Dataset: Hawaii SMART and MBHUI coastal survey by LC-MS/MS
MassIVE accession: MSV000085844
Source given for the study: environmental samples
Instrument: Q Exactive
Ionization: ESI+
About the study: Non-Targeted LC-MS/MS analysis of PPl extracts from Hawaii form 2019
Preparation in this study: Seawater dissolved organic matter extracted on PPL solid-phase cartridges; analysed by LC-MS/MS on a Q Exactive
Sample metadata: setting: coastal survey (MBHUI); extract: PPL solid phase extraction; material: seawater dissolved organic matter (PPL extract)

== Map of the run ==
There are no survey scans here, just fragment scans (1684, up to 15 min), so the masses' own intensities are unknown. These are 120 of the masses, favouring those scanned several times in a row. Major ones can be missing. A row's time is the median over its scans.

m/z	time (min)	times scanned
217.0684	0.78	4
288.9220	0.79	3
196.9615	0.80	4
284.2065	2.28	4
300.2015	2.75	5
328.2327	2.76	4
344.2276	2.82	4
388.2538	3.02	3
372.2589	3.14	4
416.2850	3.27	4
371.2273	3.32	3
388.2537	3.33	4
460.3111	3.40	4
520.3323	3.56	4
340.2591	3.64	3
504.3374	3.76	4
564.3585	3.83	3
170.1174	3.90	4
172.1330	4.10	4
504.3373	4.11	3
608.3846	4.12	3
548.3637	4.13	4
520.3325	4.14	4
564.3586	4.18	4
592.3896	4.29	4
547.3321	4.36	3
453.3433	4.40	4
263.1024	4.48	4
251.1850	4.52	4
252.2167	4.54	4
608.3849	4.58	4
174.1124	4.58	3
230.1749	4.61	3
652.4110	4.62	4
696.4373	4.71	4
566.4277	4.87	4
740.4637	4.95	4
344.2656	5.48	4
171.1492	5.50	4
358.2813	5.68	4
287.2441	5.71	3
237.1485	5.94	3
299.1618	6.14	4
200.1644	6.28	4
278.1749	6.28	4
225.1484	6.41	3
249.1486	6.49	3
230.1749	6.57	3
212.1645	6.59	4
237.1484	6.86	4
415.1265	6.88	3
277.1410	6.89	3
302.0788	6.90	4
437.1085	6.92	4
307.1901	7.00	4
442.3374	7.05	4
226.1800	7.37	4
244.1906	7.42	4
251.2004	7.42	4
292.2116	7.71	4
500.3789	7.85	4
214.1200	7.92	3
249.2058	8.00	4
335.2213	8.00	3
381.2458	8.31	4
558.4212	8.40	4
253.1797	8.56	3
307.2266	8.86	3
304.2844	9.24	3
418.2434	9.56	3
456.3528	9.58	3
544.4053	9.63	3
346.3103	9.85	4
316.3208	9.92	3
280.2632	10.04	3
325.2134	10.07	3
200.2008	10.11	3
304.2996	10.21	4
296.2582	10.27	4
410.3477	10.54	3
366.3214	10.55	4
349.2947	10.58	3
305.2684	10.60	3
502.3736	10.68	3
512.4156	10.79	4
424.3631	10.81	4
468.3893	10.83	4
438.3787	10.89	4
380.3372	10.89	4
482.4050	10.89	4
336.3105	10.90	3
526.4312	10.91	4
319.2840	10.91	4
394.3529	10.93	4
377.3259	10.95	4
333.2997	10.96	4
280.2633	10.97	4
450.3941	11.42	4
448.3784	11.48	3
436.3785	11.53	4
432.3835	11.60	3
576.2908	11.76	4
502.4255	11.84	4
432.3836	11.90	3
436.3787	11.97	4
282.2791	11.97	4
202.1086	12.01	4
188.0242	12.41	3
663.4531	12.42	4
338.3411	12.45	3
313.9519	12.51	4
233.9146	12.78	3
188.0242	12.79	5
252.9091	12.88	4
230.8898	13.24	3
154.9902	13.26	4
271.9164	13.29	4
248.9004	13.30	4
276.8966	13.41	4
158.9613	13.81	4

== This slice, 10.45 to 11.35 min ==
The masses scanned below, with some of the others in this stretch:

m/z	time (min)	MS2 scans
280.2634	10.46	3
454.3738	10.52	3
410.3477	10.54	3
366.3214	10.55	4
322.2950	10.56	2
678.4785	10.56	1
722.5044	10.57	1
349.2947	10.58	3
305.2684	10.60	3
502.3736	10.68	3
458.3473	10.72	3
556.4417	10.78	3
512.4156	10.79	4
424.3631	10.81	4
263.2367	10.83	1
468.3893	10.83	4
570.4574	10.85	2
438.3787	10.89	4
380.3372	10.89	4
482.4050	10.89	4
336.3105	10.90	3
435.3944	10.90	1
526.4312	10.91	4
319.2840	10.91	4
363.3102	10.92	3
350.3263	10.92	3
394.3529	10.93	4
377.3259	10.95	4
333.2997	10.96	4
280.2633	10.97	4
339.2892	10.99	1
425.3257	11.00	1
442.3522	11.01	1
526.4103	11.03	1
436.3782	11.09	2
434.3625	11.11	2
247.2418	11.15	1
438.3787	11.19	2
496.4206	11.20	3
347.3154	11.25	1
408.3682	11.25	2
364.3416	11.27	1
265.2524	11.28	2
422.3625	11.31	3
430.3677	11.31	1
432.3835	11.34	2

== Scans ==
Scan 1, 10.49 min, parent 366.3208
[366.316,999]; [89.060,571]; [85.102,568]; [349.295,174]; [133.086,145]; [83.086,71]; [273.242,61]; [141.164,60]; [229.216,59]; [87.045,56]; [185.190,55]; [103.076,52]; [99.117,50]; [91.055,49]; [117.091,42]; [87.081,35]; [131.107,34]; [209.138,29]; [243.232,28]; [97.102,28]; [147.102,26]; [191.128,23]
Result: Precursor loses NH3 to 349.295. Low-mass fragments fit 141.164 C10H21+, 133.086 C6H13O3+, 131.107 C7H15O2+, 117.091 C6H13O2+, 103.076 C5H11O2+, 99.117 C7H15+, 91.055 C7H7+, 89.060 C4H9O2+, 87.081 C5H11O+, 87.045 C4H7O2+, 85.102 C6H13+, 83.086 C6H11+. Possible markers: 133.086 (polyethylene glycol unit), 89.060 (polyethylene glycol unit).

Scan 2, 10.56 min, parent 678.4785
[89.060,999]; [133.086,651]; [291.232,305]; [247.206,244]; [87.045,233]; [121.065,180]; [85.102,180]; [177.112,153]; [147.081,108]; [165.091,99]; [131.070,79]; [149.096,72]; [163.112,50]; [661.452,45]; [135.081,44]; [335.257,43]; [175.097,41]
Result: Tentatively CCCCCCCCCc1ccc(OCCOCCOCCOCCOCCOCCOCCOCCOCCOCCO)cc1 or a related isomer (C35H64O11, [M+NH4]+).
Ranked candidates for C35H64O11 [M+NH4]+: CCCCCCCCCc1ccc(OCCOCCOCCOCCOCCOCCOCCOCCOCCOCCO)cc1, p=18%; CCCCCCC(C)(C)c1ccc(OCCOCCOCCOCCOCCOCCOCCOCCOCCOCCO)cc1, p=14%; CC(C)CC(C)CC(C)c1ccc(OCCOCCOCCOCCOCCOCCOCCOCCOCCOCCO)cc1, p=6%; not listed, p=62%
Peak assignments: 661.452 C35H65O11+ (loss of NH3); 291.232 C19H31O2+; 247.206 C17H27O+; 177.112 C8H17O4+; 175.097 C8H15O4+; 165.091 C10H13O2+; 163.112 C11H15O+; 149.096 C10H13O+; 147.081 C10H11O+; 135.081 C9H11O+; 133.086 C6H13O3+; 131.070 C6H11O3+; 121.065 C8H9O+; 89.060 C4H9O2+; 87.045 C4H7O2+; 85.102 C6H13+

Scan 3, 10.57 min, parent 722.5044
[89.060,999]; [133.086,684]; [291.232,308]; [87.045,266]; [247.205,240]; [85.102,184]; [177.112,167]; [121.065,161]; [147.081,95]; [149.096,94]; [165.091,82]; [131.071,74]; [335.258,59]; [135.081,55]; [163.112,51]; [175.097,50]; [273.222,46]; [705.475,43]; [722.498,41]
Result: Tentatively CCCCCCCCCc1ccc(OCCOCCOCCOCCOCCOCCOCCOCCOCCOCCOCCO)cc1 or a related isomer (C37H68O12, [M+NH4]+).
Ranked candidates for C37H68O12 [M+NH4]+: CCCCCCCCCc1ccc(OCCOCCOCCOCCOCCOCCOCCOCCOCCOCCOCCO)cc1, p=37%; CCCCCCC(C)(C)c1ccc(OCCOCCOCCOCCOCCOCCOCCOCCOCCOCCOCCO)cc1, p=11%; CCC(C)CCC(CC)c1ccc(OCCOCCOCCOCCOCCOCCOCCOCCOCCOCCOCCO)cc1, p=6%; not listed, p=46%
Peak assignments: 291.232 C19H31O2+; 273.222 C19H29O+; 247.205 C17H27O+; 177.112 C8H17O4+; 175.097 C8H15O4+; 165.091 C10H13O2+; 163.112 C11H15O+; 149.096 C10H13O+; 147.081 C10H11O+; 135.081 C9H11O+; 133.086 C6H13O3+; 131.071 C6H11O3+; 121.065 C8H9O+; 89.060 C4H9O2+; 87.045 C4H7O2+; 85.102 C6H13+

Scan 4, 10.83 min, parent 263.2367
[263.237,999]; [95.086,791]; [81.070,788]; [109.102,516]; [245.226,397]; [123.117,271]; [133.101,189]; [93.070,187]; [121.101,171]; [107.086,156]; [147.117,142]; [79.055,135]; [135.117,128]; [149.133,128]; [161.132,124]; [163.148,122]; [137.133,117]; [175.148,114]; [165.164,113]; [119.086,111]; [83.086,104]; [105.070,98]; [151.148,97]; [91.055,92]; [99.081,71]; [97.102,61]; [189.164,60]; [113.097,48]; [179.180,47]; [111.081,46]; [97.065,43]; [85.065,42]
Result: The ion is C18H31O+. Class: Fatty Acyls.
Peak assignments: 263.237 precursor; 245.226 C18H29+ (loss of H2O); 189.164 C14H21+ (loss of C4H10O); 179.180 C13H23+ (loss of C5H8O); 175.148 C13H19+ (loss of C5H12O); 165.164 C12H21+ (loss of C6H10O); 163.148 C12H19+; 161.132 C12H17+; 151.148 C11H19+; 149.133 C11H17+; 147.117 C11H15+; 137.133 C10H17+; 135.117 C10H15+; 133.101 C10H13+; 123.117 C9H15+; 121.101 C9H13+; 119.086 C9H11+; 113.097 C7H13O+; 111.081 C7H11O+; 109.102 C8H13+; 107.086 C8H11+; 105.070 C8H9+; 99.081 C6H11O+; 97.102 C7H13+; 97.065 C6H9O+; 95.086 C7H11+; 93.070 C7H9+; 91.055 C7H7+; 85.065 C5H9O+; 83.086 C6H11+; 81.070 C6H9+; 79.055 C6H7+

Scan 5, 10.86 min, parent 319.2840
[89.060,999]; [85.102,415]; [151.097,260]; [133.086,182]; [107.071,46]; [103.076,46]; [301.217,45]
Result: Formula C18H38O4, ion [M+H]+. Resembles Triethylene Glycol Monododecyl Ether (CCCCCCCCCCCCOCCOCCOCCO) but not peak for peak; possibly an isomer. Branching and double-bond position are not determined by this spectrum.
Peak assignments: 151.097 C6H15O4+; 107.071 C4H11O3+; 85.102 C6H13+

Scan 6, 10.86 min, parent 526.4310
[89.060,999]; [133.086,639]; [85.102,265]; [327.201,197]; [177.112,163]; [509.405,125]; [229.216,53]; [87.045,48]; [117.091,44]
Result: Ion C27H60NO8+, likely [M+NH4]+ of C27H56O8; structure open.
Ranked candidates for C27H56O8 [M+NH4]+: CCCCCCCCCCCCCOCCOCCOCCOCCOCCOCCOCCO, p=19%; CCCCCCCCCCCC(C)OCCOCCOCCOCCOCCOCCOCCO (in silico), p=10%; not listed, p=71%
Peak assignments: 509.405 C27H57O8+ (loss of NH3); 327.201 C14H31O8+; 229.216 C14H29O2+; 117.091 C6H13O2+; 87.045 C4H7O2+; 85.102 C6H13+

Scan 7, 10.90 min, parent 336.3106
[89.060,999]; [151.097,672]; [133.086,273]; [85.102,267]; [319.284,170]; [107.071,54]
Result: Comes out with scan 5, and the two masses fit one molecule, C18H38O4, as [M+H]+ there and [M+NH4]+ here. [M+NH4]+ of C18H38O4; probably Triethylene Glycol Monododecyl Ether, CCCCCCCCCCCCOCCOCCOCCO or a near isomer.
Peak assignments: 151.097 C6H15O4+; 107.071 C4H11O3+; 85.102 C6H13+

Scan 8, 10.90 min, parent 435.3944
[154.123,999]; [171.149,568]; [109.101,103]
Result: The ion is C27H51N2O2+.
Peak assignments: 171.149 C9H19N2O+; 154.123 C9H16NO+; 109.101 C8H13+

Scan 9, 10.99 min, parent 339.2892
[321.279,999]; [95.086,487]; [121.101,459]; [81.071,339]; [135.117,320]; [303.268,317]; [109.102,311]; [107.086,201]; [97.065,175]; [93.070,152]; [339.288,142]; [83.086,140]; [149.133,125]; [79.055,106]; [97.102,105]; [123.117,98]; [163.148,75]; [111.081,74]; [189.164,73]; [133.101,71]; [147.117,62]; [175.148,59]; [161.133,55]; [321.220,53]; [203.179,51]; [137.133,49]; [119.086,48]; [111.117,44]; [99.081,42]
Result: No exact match. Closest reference: FA 20:2 ([M+H]+ 309.2788), shifted by +30.0106 (+CH2O). So [M+H]+ of C21H38O3. The scaffold is a hypothesis.
Peak assignments: 339.288 precursor; 321.279 C21H37O2+ (loss of H2O); 175.148 C13H19+; 163.148 C12H19+; 161.133 C12H17+; 149.133 C11H17+; 147.117 C11H15+; 137.133 C10H17+; 135.117 C10H15+; 133.101 C10H13+; 123.117 C9H15+; 121.101 C9H13+; 119.086 C9H11+; 111.117 C8H15+; 111.081 C7H11O+; 109.102 C8H13+; 107.086 C8H11+; 99.081 C6H11O+; 97.102 C7H13+; 97.065 C6H9O+; 95.086 C7H11+; 93.070 C7H9+; 83.086 C6H11+; 81.071 C6H9+; 79.055 C6H7+

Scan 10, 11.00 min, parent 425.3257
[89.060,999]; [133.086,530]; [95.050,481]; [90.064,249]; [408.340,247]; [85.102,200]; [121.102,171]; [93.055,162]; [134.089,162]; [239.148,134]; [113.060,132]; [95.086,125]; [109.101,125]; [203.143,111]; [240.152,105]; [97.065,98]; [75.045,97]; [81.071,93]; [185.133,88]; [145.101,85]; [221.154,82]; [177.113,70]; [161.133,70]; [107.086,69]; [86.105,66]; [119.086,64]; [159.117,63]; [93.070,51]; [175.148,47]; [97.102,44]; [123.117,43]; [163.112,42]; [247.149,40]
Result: Ion formula probably C25H45O5+.
Peak assignments: 221.154 C14H21O2+; 203.143 C14H19O+; 185.133 C14H17+; 175.148 C13H19+; 163.112 C11H15O+; 161.133 C12H17+; 159.117 C12H15+; 145.101 C11H13+; 123.117 C9H15+; 121.102 C9H13+; 119.086 C9H11+; 113.060 C6H9O2+; 109.101 C8H13+; 107.086 C8H11+; 97.102 C7H13+; 97.065 C6H9O+; 95.086 C7H11+; 95.050 C6H7O+; 93.070 C7H9+; 93.055 C3H9O3+; 85.102 C6H13+; 81.071 C6H9+; 75.045 C3H7O2+

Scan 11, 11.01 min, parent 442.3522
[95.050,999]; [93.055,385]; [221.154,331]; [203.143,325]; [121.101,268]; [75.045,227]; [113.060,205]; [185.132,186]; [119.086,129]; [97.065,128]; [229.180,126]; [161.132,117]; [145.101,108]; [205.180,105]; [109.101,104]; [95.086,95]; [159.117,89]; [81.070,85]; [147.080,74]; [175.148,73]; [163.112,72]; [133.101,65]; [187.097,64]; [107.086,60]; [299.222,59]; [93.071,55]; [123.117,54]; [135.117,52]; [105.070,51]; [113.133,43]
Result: Ion C25H48NO5+, likely [M+NH4]+ of C25H44O5; structure open.
Peak assignments: 299.222 C17H31O4+; 229.180 C13H25O3+; 221.154 C14H21O2+; 205.180 C11H25O3+; 203.143 C14H19O+; 187.097 C9H15O4+; 185.132 C14H17+; 175.148 C13H19+; 163.112 C11H15O+; 161.132 C12H17+; 159.117 C12H15+; 147.080 C10H11O+; 145.101 C11H13+; 135.117 C10H15+; 133.101 C10H13+; 123.117 C9H15+; 121.101 C9H13+; 119.086 C9H11+; 113.133 C8H17+; 113.060 C6H9O2+; 109.101 C8H13+; 107.086 C8H11+; 105.070 C8H9+; 97.065 C6H9O+; 95.086 C7H11+; 95.050 C6H7O+; 93.071 C7H9+; 93.055 C3H9O3+; 81.070 C6H9+; 75.045 C3H7O2+

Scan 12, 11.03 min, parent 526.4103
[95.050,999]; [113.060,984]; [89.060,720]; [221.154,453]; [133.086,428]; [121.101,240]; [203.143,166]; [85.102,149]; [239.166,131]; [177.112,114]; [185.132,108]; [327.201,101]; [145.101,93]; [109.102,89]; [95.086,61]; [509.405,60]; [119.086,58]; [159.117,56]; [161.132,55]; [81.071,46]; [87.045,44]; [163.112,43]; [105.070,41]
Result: Ion formula probably C30H56NO6+.
Peak assignments: 239.166 C14H23O3+; 221.154 C14H21O2+; 203.143 C14H19O+; 185.132 C14H17+; 163.112 C11H15O+; 161.132 C12H17+; 159.117 C12H15+; 145.101 C11H13+; 121.101 C9H13+; 119.086 C9H11+; 113.060 C6H9O2+; 109.102 C8H13+; 105.070 C8H9+; 95.086 C7H11+; 95.050 C6H7O+; 87.045 C4H7O2+; 85.102 C6H13+; 81.071 C6H9+

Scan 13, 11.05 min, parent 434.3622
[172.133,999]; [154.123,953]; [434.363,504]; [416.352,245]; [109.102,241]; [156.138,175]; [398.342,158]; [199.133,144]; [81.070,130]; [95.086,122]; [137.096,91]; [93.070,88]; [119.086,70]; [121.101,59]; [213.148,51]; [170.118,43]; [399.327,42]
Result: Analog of FA 18:2 amide of gamma-aminobutyric acid; mass difference +68.0626, +C5H8. Formula C27H47NO3, [M+H]+. Treat the relationship as a lead only.
Peak assignments: 434.363 precursor; 172.133 C9H18NO2+; 154.123 C9H16NO+; 121.101 C9H13+; 119.086 C9H11+; 109.102 C8H13+; 95.086 C7H11+; 93.070 C7H9+; 81.070 C6H9+

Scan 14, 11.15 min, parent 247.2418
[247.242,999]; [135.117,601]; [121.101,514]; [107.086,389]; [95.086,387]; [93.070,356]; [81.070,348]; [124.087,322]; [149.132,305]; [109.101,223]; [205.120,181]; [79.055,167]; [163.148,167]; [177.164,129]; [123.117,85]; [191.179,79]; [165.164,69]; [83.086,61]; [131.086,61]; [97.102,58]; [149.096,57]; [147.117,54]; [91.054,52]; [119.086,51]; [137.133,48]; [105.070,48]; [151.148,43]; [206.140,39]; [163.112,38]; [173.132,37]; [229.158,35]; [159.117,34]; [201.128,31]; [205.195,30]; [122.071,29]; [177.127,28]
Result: The ion is C18H31+.
Peak assignments: 247.242 precursor; 205.195 C15H25+ (loss of C3H6); 191.179 C14H23+ (loss of C4H8); 177.164 C13H21+ (loss of C5H10); 165.164 C12H21+ (loss of C6H10); 163.148 C12H19+ (loss of C6H12); 151.148 C11H19+ (loss of C7H12); 149.132 C11H17+ (loss of C7H14); 147.117 C11H15+; 137.133 C10H17+; 135.117 C10H15+; 123.117 C9H15+; 121.101 C9H13+; 119.086 C9H11+; 109.101 C8H13+; 107.086 C8H11+; 105.070 C8H9+; 97.102 C7H13+; 95.086 C7H11+; 93.070 C7H9+; 91.054 C7H7+; 83.086 C6H11+; 81.070 C6H9+; 79.055 C6H7+

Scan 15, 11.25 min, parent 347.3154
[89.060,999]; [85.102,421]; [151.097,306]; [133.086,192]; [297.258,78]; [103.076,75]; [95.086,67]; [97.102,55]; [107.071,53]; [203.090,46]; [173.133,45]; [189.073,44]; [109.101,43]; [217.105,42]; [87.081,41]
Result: Tentatively 2-[2-(2-tetradecoxyethoxy)ethoxy]ethanol, CCCCCCCCCCCCCCOCCOCCOCCO or a related isomer (C20H42O4, [M+H]+). Class: Organooxygen compounds.
Peak assignments: 151.097 C6H15O4+; 109.101 C8H13+; 107.071 C4H11O3+; 103.076 C5H11O2+; 97.102 C7H13+; 95.086 C7H11+; 87.081 C5H11O+; 85.102 C6H13+

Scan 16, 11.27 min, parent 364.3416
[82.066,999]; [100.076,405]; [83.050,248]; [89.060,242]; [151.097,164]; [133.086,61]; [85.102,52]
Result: Elutes with scan 15, and together they fit one molecule, C20H42O4, as [M+H]+ there and [M+NH4]+ here. That would make the ion C20H46NO4+.
Peak assignments: 151.097 C6H15O4+; 85.102 C6H13+; 83.050 C5H7O+

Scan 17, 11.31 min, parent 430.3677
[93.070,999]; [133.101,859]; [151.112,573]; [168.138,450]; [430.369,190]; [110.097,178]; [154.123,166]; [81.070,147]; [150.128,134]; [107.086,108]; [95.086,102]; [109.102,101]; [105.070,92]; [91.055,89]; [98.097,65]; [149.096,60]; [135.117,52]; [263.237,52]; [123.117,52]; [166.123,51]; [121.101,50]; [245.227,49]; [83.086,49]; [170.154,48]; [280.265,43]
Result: The ion is C28H48NO2+.
Peak assignments: 430.369 precursor; 280.265 C18H34NO+; 263.237 C18H31O+; 245.227 C18H29+; 170.154 C10H20NO+; 168.138 C10H18NO+; 166.123 C10H16NO+; 154.123 C9H16NO+; 151.112 C10H15O+; 150.128 C10H16N+; 149.096 C10H13O+; 135.117 C10H15+; 133.101 C10H13+; 123.117 C9H15+; 121.101 C9H13+; 110.097 C7H12N+; 109.102 C8H13+; 107.086 C8H11+; 105.070 C8H9+; 98.097 C6H12N+; 95.086 C7H11+; 93.070 C7H9+; 91.055 C7H7+; 83.086 C6H11+; 81.070 C6H9+

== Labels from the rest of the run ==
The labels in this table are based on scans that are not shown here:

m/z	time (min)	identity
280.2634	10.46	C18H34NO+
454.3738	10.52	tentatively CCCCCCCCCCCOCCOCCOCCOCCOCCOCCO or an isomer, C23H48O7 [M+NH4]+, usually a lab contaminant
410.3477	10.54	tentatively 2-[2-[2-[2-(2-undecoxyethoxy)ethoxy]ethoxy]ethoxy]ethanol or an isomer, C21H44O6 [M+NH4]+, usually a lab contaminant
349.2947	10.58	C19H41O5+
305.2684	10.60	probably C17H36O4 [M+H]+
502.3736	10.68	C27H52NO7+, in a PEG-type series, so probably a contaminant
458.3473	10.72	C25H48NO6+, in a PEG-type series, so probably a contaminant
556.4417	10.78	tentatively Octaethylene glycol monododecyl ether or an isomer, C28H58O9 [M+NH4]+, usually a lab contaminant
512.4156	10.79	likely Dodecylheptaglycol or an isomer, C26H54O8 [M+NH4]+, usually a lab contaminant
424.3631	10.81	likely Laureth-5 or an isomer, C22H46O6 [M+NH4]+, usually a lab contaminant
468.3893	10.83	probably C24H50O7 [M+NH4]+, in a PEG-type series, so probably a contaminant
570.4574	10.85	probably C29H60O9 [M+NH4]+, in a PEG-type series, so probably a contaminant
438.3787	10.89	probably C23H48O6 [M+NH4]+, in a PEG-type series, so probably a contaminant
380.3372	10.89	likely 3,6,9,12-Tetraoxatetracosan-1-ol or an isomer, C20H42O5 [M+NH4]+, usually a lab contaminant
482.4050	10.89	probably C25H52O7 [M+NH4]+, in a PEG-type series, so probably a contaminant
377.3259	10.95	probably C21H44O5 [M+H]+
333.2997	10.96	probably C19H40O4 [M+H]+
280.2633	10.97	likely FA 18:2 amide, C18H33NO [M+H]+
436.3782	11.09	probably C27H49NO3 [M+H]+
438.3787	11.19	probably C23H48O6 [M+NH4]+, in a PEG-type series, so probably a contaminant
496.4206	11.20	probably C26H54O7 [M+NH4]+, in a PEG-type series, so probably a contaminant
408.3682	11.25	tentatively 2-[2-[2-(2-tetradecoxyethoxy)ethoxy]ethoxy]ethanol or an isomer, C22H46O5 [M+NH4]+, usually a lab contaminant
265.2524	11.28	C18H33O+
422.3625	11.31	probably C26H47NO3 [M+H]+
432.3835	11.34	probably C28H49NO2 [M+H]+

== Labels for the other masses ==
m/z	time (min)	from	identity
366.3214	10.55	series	probably a PEG-type polymer or detergent, one of a series with steps of C2H4O
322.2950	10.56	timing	probably [M+NH4]+ of the molecule that gives 305.2684 (C17H36O4)
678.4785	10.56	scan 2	tentatively CCCCCCCCCc1ccc(OCCOCCOCCOCCOCCOCCOCCOCCOCCOCCO)cc1 or an isomer, C35H64O11 [M+NH4]+, usually a lab contaminant
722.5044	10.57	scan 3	tentatively CCCCCCCCCc1ccc(OCCOCCOCCOCCOCCOCCOCCOCCOCCOCCOCCO)cc1 or an isomer, C37H68O12 [M+NH4]+, usually a lab contaminant
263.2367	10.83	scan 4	C18H31O+
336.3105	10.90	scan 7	likely Triethylene Glycol Monododecyl Ether or an isomer, C18H38O4 [M+NH4]+, usually a lab contaminant
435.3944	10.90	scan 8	C27H51N2O2+
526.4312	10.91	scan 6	probably C27H56O8 [M+NH4]+, in a PEG-type series, so probably a contaminant
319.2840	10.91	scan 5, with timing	probably [M+H]+ of the molecule that gives 336.3105 (likely Triethylene Glycol Monododecyl Ether or an isomer), usually a lab contaminant
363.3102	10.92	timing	probably [M+H]+ of the molecule that gives 380.3372 (likely 3,6,9,12-Tetraoxatetracosan-1-ol or an isomer), usually a lab contaminant
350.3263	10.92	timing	probably [M+NH4]+ of the molecule that gives 333.2997 (C19H40O4)
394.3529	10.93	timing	probably [M+NH4]+ of the molecule that gives 377.3259 (C21H44O5)
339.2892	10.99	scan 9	probably C21H38O3 [M+H]+
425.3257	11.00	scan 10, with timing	probably [M+H]+ of the molecule that gives 442.3522 (C25H44O5)
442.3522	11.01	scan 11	probably C25H44O5 [M+NH4]+
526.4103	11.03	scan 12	tentatively C30H56NO6+
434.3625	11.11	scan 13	probably C27H47NO3 [M+H]+
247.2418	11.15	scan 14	C18H31+
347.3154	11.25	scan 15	tentatively 2-[2-(2-tetradecoxyethoxy)ethoxy]ethanol or an isomer, C20H42O4 [M+H]+, usually a lab contaminant
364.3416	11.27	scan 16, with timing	probably [M+NH4]+ of the molecule that gives 347.3154 (tentatively 2-[2-(2-tetradecoxyethoxy)ethoxy]ethanol or an isomer), usually a lab contaminant
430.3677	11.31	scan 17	C28H48NO2+

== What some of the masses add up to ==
- At 10.60 min, 2 masses probably come from one molecule, C17H36O4: 305.2684 [M+H]+ and 322.2950 [M+NH4]+.
- At 10.89 min, 2 masses probably come from one molecule, likely 3,6,9,12-Tetraoxatetracosan-1-ol or an isomer (C20H42O5), usually a lab contaminant: 380.3372 [M+NH4]+ and 363.3102 [M+H]+.
- At 10.90 min, 2 masses probably come from one molecule, likely Triethylene Glycol Monododecyl Ether or an isomer (C18H38O4), usually a lab contaminant: 336.3105 [M+NH4]+ and 319.2840 [M+H]+.
- At 10.95 min, 2 masses probably come from one molecule, C21H44O5: 377.3259 [M+H]+ and 394.3529 [M+NH4]+.
- At 10.96 min, 2 masses probably come from one molecule, C19H40O4: 333.2997 [M+H]+ and 350.3263 [M+NH4]+.
- At 11.01 min, 2 masses probably come from one molecule, C25H44O5: 442.3522 [M+NH4]+ and 425.3257 [M+H]+.
- At 11.25 min, 2 masses probably come from one molecule, tentatively 2-[2-(2-tetradecoxyethoxy)ethoxy]ethanol or an isomer (C20H42O4), usually a lab contaminant: 347.3154 [M+H]+ and 364.3416 [M+NH4]+.